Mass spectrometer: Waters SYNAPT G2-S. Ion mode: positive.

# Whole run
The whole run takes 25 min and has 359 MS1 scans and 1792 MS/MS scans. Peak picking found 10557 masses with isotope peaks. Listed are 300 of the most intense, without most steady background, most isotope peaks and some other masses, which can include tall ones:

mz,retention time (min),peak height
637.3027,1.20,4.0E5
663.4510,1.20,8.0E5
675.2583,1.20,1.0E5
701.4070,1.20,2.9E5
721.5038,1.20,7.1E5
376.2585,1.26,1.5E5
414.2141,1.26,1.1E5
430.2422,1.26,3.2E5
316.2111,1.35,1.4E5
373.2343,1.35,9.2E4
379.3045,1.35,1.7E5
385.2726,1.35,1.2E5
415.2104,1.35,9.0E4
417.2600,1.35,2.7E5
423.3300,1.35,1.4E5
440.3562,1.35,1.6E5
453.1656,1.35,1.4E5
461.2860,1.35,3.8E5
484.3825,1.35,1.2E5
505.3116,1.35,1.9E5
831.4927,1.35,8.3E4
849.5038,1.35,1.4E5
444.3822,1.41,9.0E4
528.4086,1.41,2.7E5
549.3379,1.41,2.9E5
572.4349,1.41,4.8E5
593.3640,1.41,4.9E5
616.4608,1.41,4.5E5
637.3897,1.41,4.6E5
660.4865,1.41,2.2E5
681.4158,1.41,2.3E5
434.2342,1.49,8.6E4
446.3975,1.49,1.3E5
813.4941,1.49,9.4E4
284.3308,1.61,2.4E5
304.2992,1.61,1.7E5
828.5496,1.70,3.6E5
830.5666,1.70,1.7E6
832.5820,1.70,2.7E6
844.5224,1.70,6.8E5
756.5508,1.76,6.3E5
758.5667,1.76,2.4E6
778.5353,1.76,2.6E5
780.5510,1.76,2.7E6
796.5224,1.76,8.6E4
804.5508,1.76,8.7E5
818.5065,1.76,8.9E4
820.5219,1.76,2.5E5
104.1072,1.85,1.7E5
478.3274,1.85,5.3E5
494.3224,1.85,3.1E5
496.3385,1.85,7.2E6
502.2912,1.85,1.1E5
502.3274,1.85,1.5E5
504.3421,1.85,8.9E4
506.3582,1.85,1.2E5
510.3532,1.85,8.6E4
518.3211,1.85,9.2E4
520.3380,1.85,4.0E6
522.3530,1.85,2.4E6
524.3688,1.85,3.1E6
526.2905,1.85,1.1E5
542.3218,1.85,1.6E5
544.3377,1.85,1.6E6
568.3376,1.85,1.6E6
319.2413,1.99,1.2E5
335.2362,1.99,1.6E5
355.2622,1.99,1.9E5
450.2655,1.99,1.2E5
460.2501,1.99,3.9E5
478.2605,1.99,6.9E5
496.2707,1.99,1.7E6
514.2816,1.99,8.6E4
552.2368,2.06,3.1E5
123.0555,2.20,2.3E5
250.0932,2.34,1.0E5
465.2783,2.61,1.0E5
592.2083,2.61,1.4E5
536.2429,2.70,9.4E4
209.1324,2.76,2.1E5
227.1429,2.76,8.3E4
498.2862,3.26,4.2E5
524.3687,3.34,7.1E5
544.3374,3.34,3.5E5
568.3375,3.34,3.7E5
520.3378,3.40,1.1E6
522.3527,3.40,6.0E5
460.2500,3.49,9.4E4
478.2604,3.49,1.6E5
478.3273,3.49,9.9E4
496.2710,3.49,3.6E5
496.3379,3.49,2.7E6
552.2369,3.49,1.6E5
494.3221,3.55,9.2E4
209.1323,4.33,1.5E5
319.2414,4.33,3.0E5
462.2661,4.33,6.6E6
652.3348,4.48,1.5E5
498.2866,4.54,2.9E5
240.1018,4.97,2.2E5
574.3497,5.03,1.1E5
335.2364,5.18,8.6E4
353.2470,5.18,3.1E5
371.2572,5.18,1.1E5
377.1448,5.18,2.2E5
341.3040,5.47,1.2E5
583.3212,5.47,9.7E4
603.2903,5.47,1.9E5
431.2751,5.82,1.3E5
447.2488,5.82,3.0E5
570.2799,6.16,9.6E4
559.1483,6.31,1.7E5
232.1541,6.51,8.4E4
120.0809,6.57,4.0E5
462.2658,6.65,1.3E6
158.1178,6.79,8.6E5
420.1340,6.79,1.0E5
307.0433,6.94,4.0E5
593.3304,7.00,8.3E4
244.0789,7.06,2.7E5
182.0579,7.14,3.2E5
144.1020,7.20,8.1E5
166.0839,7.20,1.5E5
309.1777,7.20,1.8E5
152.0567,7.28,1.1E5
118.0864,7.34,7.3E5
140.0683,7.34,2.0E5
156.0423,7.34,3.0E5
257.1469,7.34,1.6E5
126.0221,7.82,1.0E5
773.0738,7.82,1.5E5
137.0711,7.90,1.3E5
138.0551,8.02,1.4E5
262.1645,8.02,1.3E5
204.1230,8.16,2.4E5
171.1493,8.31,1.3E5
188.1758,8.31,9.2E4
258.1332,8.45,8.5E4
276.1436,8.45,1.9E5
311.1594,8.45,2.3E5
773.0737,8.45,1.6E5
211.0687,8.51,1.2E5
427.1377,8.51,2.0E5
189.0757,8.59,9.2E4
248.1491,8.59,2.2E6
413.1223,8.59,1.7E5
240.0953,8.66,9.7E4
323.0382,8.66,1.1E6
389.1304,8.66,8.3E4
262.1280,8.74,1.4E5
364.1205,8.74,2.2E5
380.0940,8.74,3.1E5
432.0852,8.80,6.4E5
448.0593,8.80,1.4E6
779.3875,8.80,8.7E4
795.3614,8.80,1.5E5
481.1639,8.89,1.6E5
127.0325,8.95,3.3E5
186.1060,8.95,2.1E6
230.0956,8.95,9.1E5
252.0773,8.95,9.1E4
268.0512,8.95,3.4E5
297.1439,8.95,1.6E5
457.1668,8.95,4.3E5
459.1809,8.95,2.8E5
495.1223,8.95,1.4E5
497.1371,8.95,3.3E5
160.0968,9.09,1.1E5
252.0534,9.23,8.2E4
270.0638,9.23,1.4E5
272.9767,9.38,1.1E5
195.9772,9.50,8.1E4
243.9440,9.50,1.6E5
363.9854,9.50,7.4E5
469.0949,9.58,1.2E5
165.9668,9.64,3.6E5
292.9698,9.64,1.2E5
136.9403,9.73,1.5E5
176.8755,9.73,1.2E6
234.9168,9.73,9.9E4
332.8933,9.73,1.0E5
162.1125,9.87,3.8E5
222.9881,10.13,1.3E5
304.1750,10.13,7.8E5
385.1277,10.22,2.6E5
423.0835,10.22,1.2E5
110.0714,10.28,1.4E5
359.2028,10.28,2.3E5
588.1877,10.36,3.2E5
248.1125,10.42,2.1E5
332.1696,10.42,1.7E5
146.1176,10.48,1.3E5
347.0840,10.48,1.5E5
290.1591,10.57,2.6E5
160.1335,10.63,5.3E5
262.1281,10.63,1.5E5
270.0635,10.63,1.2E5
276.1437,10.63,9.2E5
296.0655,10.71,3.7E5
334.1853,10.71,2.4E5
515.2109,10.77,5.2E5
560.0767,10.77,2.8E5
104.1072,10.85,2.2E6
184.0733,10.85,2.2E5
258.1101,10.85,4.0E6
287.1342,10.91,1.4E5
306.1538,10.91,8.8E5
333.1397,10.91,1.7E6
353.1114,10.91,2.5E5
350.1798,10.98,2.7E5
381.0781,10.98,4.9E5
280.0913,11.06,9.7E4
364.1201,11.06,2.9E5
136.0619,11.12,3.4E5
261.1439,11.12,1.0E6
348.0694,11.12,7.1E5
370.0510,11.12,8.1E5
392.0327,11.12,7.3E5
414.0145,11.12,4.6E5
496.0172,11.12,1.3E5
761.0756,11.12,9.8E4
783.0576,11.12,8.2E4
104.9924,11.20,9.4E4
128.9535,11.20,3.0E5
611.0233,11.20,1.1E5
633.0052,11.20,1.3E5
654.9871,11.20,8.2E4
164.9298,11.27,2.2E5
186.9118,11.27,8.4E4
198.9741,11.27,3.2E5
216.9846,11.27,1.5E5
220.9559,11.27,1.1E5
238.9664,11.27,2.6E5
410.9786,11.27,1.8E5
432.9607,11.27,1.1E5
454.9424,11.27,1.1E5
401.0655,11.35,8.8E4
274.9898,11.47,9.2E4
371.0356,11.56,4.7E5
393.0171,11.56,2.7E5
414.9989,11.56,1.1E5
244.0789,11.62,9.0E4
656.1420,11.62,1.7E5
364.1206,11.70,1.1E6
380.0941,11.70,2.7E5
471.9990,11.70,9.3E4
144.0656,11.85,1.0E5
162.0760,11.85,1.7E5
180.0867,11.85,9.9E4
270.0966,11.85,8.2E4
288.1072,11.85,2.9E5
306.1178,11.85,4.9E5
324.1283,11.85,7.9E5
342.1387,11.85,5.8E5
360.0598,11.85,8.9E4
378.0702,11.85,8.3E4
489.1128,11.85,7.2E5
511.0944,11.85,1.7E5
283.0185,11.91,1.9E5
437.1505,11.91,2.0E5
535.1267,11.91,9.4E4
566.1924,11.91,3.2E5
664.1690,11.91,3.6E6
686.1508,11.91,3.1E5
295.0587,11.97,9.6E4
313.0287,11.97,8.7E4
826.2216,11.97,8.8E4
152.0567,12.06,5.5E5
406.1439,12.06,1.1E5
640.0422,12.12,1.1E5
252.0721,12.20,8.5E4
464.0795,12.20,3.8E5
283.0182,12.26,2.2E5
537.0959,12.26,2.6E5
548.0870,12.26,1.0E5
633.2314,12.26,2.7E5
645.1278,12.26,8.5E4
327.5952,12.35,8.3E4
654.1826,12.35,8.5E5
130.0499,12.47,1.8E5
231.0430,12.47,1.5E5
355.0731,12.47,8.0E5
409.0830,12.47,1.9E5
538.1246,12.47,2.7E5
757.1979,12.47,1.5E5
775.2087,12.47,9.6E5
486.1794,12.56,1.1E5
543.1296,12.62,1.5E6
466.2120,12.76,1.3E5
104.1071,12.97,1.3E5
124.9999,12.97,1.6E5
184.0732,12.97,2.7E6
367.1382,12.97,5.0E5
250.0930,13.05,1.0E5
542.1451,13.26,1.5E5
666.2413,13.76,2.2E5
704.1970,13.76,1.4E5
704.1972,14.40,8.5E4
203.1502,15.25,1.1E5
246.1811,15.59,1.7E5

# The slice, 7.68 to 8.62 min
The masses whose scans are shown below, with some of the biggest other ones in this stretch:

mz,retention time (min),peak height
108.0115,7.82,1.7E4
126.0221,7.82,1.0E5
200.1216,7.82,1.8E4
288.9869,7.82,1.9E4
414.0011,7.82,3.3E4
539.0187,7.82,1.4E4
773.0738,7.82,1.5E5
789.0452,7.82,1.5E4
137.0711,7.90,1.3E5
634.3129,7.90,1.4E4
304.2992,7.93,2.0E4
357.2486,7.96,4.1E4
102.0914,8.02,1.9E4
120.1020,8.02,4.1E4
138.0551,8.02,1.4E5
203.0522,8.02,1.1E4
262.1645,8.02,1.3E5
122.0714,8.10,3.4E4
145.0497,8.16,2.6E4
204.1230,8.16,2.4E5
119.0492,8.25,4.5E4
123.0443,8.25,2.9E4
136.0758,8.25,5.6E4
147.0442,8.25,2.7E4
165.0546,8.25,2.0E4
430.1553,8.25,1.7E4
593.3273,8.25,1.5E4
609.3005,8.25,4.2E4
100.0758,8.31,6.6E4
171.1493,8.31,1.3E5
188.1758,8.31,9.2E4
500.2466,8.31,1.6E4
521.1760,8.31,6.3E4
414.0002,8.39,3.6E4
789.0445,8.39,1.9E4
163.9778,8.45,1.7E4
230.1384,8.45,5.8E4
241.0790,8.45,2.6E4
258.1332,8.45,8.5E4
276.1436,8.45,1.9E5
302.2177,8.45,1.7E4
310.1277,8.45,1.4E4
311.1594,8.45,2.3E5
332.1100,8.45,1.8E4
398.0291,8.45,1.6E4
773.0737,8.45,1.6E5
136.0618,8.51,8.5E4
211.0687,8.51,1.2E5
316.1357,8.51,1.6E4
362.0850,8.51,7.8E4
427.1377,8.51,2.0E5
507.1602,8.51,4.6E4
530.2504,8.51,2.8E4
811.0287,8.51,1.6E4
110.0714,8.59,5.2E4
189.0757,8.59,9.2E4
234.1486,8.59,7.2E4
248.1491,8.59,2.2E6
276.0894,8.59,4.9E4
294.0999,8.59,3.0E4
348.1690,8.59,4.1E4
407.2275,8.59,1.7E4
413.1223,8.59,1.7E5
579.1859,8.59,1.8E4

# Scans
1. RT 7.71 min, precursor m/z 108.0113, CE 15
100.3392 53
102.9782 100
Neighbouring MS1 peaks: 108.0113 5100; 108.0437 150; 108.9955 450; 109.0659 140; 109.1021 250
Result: Ion formula C2H6NO2S+; adduct and structure open. Another ion of the same compound would help confirm this. Some main peaks are unassigned, so the spectrum may be mixed.

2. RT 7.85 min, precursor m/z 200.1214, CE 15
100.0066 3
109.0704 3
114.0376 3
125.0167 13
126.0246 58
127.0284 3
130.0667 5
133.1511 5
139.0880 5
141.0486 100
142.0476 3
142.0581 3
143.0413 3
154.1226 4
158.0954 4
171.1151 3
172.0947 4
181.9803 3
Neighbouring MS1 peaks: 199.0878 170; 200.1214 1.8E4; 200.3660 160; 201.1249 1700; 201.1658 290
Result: Tentative composition C9H18N3S+. A better scan would help confirm this.
Fragment ions: 126.0246 = C5H6N2S+•; 141.0486 = C6H9N2S+

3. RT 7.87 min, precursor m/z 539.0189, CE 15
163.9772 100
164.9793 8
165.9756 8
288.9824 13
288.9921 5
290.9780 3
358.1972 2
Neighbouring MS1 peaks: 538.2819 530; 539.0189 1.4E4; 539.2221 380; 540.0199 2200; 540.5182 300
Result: Reads as inorganic or metal-containing ion.

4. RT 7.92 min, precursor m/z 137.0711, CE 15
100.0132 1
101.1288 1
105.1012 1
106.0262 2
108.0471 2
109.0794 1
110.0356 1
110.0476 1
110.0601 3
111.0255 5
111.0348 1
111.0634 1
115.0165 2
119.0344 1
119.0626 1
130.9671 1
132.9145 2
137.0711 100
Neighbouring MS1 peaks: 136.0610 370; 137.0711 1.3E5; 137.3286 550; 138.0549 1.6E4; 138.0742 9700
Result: Tentative composition C7H9N2O+. A better scan would help confirm this.

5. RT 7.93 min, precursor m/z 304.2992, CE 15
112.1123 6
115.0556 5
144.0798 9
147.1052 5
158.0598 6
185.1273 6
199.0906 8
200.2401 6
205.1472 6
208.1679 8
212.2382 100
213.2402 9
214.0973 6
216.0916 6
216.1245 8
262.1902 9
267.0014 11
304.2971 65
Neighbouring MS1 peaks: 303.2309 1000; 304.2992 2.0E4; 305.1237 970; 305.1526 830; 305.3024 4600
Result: Fragments with one fitting formula: 112.1123 C7H14N+. Tentative formulas, best first: C21H38N+, score 0.12.

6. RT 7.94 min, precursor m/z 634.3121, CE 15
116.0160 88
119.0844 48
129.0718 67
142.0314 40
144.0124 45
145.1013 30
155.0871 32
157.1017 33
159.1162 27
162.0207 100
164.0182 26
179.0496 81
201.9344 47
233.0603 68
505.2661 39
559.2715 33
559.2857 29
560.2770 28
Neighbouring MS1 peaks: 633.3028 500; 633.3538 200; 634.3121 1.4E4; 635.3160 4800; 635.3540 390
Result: Fragments with one fitting formula: 159.1162 C12H15+, 157.1017 C12H13+, 145.1013 C11H13+.

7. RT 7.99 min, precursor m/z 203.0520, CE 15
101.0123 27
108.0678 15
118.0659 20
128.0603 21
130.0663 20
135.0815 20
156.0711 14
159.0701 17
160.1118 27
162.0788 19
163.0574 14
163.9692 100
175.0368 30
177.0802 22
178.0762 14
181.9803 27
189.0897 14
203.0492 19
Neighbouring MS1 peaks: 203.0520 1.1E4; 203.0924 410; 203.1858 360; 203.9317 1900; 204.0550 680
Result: Not annotated.

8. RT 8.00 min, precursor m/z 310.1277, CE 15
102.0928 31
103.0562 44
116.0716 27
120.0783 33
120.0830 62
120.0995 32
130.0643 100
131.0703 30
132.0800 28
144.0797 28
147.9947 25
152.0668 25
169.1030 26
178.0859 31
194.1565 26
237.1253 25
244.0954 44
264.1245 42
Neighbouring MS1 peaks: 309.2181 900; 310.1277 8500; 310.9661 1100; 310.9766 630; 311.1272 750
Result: Tentative composition C15H20NO6+. A better scan would help confirm this.

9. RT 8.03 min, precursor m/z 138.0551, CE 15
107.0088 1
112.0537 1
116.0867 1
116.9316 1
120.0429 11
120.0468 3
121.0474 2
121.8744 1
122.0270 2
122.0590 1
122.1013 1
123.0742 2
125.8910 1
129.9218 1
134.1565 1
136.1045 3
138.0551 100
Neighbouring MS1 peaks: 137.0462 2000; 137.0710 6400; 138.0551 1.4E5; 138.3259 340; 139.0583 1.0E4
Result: Ion formula C7H8NO2+; adduct and structure open. A better scan would help confirm this.

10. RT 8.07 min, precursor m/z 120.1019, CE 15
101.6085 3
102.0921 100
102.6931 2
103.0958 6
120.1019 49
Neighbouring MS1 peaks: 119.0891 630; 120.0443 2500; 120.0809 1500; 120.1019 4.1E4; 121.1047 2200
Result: Ion formula C5H14NO2+; adduct and structure open. A better scan would help confirm this.
Fragment ions: 102.0921 = C5H12NO+; 120.1019 = precursor

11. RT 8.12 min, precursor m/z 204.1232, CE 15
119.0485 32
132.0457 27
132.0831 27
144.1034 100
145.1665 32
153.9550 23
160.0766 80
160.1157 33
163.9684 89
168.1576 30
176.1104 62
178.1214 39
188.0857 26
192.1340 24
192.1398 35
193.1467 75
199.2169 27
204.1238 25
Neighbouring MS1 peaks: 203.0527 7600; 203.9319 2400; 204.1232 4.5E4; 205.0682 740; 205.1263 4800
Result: Tentative composition C9H18NO4+. A better scan would help confirm this. Some main peaks are unassigned, so the spectrum may be mixed.

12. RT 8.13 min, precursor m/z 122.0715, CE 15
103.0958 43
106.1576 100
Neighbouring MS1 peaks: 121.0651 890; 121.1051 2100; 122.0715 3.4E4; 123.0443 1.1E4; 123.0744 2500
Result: Ion formula C6H8N3+; adduct and structure open. May be an in-source fragment. Some main peaks are unassigned, so the spectrum may be mixed.

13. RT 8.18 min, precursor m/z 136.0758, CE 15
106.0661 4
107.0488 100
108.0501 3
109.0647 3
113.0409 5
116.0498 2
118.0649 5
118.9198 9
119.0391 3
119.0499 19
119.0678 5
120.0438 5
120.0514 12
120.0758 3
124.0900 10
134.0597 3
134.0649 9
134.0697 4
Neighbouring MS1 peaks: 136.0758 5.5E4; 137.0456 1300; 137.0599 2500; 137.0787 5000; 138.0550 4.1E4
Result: Tentative composition C8H10NO+. A better scan would help confirm this.
Fragment ions: 107.0488 = C7H7O+; 118.0649 = C8H8N+; 119.0499 = C8H7O+; 120.0438 = C7H6NO+

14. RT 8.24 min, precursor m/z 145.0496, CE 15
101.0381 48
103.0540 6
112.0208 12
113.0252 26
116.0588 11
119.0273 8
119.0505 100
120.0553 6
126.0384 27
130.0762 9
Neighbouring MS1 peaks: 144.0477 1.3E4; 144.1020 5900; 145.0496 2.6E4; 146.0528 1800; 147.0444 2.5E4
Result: No confident match or formula.

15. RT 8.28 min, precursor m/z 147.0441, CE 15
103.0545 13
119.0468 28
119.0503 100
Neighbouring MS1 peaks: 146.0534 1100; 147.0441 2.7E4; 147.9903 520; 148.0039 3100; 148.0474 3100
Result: Tentative composition C9H7O2+. A better scan would help confirm this.

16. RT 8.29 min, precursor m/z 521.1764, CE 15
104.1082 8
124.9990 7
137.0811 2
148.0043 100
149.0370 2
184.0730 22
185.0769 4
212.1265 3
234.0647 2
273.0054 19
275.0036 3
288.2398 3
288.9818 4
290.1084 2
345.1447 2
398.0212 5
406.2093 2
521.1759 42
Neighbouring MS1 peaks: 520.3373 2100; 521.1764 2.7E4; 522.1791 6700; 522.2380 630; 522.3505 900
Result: Ion formula C24H34KO10+; adduct and structure open. Another ion of the same compound would help confirm this. Some main peaks are unassigned, so the spectrum may be mixed.

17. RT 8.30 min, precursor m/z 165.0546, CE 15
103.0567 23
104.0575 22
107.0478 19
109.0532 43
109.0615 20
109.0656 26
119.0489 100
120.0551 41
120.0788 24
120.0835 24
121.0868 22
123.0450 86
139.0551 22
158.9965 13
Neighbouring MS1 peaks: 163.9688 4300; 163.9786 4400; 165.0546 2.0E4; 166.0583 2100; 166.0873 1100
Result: Tentative composition C9H9O3+.

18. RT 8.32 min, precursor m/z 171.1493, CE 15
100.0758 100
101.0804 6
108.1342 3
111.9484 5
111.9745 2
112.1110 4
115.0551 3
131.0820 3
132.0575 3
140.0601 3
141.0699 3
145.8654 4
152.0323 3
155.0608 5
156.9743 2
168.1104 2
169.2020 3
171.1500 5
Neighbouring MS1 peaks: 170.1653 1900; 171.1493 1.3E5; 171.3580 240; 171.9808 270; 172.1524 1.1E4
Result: Ion formula C9H19N2O+; adduct and structure open. Another ion of the same compound would help confirm this.
Fragment ions: 100.0758 = C5H10NO+; 171.1500 = precursor

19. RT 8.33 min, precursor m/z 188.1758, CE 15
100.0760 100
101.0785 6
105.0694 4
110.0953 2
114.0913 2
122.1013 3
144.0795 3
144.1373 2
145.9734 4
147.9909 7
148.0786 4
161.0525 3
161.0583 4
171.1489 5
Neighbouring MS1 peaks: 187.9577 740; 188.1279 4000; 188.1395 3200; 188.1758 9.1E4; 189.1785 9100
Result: Ion formula C9H22N3O+; adduct and structure open. A better scan would help confirm this.
Fragment ions: 100.0760 = C5H10NO+; 171.1489 = C9H19N2O+
Chance of each structure for C9H21N3O [M+H]+: 0.10 N1-Acetylspermidine, CC(=O)NCCCNCCCCN; 0.90 none of these

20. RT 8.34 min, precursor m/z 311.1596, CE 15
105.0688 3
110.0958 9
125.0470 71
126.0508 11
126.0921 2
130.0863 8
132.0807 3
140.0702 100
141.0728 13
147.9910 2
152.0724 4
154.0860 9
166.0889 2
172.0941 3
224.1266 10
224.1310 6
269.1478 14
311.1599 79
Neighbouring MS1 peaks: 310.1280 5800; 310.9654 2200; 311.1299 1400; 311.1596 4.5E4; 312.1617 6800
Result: C15H23N2O5+; most likely C15H22N2O5 as [M+H]+. No structure assigned. Likely class: Carboxylic acids and derivatives.
Fragment ions: 110.0958 = C7H12N+; 125.0470 = C6H7NO2+•; 130.0863 = C6H12NO2+; 140.0702 = C7H10NO2+; 154.0860 = C8H12NO2+; 311.1599 = precursor

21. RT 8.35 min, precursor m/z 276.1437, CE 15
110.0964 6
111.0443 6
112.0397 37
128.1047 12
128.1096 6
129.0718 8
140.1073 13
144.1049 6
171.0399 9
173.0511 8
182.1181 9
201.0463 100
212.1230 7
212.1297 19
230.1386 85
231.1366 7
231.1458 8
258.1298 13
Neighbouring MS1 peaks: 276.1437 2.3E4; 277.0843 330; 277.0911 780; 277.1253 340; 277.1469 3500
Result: Tentative composition C12H22NO6+. A better scan would help confirm this.

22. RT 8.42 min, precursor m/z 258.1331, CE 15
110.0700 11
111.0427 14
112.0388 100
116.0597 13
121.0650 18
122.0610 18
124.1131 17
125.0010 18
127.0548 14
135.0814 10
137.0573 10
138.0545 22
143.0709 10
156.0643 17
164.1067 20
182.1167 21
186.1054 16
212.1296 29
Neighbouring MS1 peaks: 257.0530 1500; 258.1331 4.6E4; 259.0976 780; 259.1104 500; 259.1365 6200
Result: Tentative composition C12H20NO5+.
Fragment ions: 112.0388 = C5H6NO2+; 121.0650 = C8H9O+; 122.0610 = C7H8NO+; 124.1131 = C8H14N+; 127.0548 = C10H7+; 135.0814 = C9H11O+; 138.0545 = C7H8NO2+; 143.0709 = C7H11O3+; 164.1067 = C10H14NO+; 182.1167 = C10H16NO2+

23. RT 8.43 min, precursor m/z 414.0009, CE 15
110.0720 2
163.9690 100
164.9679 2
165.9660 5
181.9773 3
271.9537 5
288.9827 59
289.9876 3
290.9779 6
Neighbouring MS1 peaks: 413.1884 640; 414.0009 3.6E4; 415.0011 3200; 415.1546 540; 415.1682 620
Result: Reads as inorganic or metal-containing ion.

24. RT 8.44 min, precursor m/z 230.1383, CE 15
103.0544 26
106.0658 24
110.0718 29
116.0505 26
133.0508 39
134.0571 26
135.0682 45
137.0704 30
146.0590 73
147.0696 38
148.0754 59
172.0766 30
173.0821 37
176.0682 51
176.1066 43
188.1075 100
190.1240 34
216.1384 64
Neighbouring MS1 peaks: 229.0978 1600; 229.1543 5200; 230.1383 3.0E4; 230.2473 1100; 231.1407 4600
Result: Comes out with scan 21, which has this ion among its fragments, so it may be a piece formed before the scan. From this scan alone: Tentative composition C11H20NO4+. May be an in-source fragment.

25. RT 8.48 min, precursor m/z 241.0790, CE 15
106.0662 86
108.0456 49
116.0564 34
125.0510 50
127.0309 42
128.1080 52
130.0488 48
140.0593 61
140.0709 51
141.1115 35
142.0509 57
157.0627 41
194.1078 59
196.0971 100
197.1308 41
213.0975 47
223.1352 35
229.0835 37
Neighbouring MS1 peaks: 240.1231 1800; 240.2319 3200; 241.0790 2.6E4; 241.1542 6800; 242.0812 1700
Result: Fragments with one fitting formula: 140.0709 C7H10NO2+.

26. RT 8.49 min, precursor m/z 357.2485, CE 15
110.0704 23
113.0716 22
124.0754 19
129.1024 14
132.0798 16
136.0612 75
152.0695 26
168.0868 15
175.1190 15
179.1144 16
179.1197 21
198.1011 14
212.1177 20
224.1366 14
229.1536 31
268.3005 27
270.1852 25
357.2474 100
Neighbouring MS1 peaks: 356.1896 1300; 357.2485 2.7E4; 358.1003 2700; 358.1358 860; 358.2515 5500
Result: Fragments with one fitting formula: 129.1024 C6H13N2O+, 113.0716 C5H9N2O+.

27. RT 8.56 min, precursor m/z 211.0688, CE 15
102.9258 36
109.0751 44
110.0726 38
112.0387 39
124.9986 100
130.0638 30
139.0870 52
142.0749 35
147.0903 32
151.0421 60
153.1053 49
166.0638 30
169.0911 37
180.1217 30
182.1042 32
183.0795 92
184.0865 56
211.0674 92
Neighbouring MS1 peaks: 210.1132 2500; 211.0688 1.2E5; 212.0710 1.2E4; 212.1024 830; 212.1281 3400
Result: Fragments with one fitting formula: 139.0870 C7H11N2O+, 112.0387 C5H6NO2+.

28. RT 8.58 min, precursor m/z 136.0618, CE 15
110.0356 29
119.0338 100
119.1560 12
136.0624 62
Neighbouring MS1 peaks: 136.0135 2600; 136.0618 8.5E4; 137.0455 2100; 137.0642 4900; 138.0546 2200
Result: Ion formula C5H6N5+; adduct and structure open. A better scan would help confirm this.

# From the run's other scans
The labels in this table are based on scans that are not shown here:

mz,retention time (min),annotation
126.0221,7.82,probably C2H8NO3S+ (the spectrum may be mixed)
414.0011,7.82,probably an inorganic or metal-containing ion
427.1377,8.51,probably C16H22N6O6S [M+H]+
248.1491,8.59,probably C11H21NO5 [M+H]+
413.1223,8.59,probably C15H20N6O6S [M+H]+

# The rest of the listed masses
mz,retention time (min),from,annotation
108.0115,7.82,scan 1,probably C2H6NO2S+ (the spectrum may be mixed)
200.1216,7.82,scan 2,tentatively C9H18N3S+
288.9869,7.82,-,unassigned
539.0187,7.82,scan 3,probably an inorganic or metal-containing ion
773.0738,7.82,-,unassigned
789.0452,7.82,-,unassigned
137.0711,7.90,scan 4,tentatively C7H9N2O+
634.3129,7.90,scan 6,unassigned
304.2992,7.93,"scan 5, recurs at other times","unassigned (perhaps background, or a peak's tail)"
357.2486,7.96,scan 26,unassigned
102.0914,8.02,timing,probably an in-source fragment of the molecule that gives 120.1020 (C5H14NO2+)
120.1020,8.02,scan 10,probably C5H14NO2+
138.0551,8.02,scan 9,probably C7H8NO2+
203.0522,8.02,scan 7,unassigned
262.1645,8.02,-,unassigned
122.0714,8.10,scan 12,probably C6H8N3+ (the spectrum may be mixed)
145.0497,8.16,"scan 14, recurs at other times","unassigned (perhaps background, or a peak's tail)"
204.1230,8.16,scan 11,tentatively C9H18NO4+ (the spectrum may be mixed)
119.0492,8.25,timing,probably an in-source fragment of the molecule that gives 204.1230 (tentatively C9H18NO4+)
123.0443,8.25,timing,probably an in-source fragment of the molecule that gives 165.0546 (tentatively C9H9O3+)
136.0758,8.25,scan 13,tentatively C8H10NO+
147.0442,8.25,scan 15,tentatively C9H7O2+
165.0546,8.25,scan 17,tentatively C9H9O3+
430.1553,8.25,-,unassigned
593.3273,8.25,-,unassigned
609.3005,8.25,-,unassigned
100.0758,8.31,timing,probably an in-source fragment of the molecule that gives 171.1493 (C9H19N2O+)
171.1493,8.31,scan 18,probably C9H19N2O+
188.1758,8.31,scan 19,probably C9H22N3O+
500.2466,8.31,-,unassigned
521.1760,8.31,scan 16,probably C24H34KO10+ (the spectrum may be mixed)
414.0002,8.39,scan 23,probably an inorganic or metal-containing ion
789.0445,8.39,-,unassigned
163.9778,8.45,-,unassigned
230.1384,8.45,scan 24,tentatively C11H20NO4+
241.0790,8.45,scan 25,unassigned
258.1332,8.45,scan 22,tentatively C12H20NO5+
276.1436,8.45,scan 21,tentatively C12H22NO6+
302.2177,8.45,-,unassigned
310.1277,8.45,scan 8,tentatively C15H20NO6+
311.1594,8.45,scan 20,probably C15H22N2O5 [M+H]+
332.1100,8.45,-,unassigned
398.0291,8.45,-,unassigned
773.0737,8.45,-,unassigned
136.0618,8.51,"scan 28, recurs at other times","probably C5H6N5+ (perhaps background, or a peak's tail)"
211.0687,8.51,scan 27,unassigned
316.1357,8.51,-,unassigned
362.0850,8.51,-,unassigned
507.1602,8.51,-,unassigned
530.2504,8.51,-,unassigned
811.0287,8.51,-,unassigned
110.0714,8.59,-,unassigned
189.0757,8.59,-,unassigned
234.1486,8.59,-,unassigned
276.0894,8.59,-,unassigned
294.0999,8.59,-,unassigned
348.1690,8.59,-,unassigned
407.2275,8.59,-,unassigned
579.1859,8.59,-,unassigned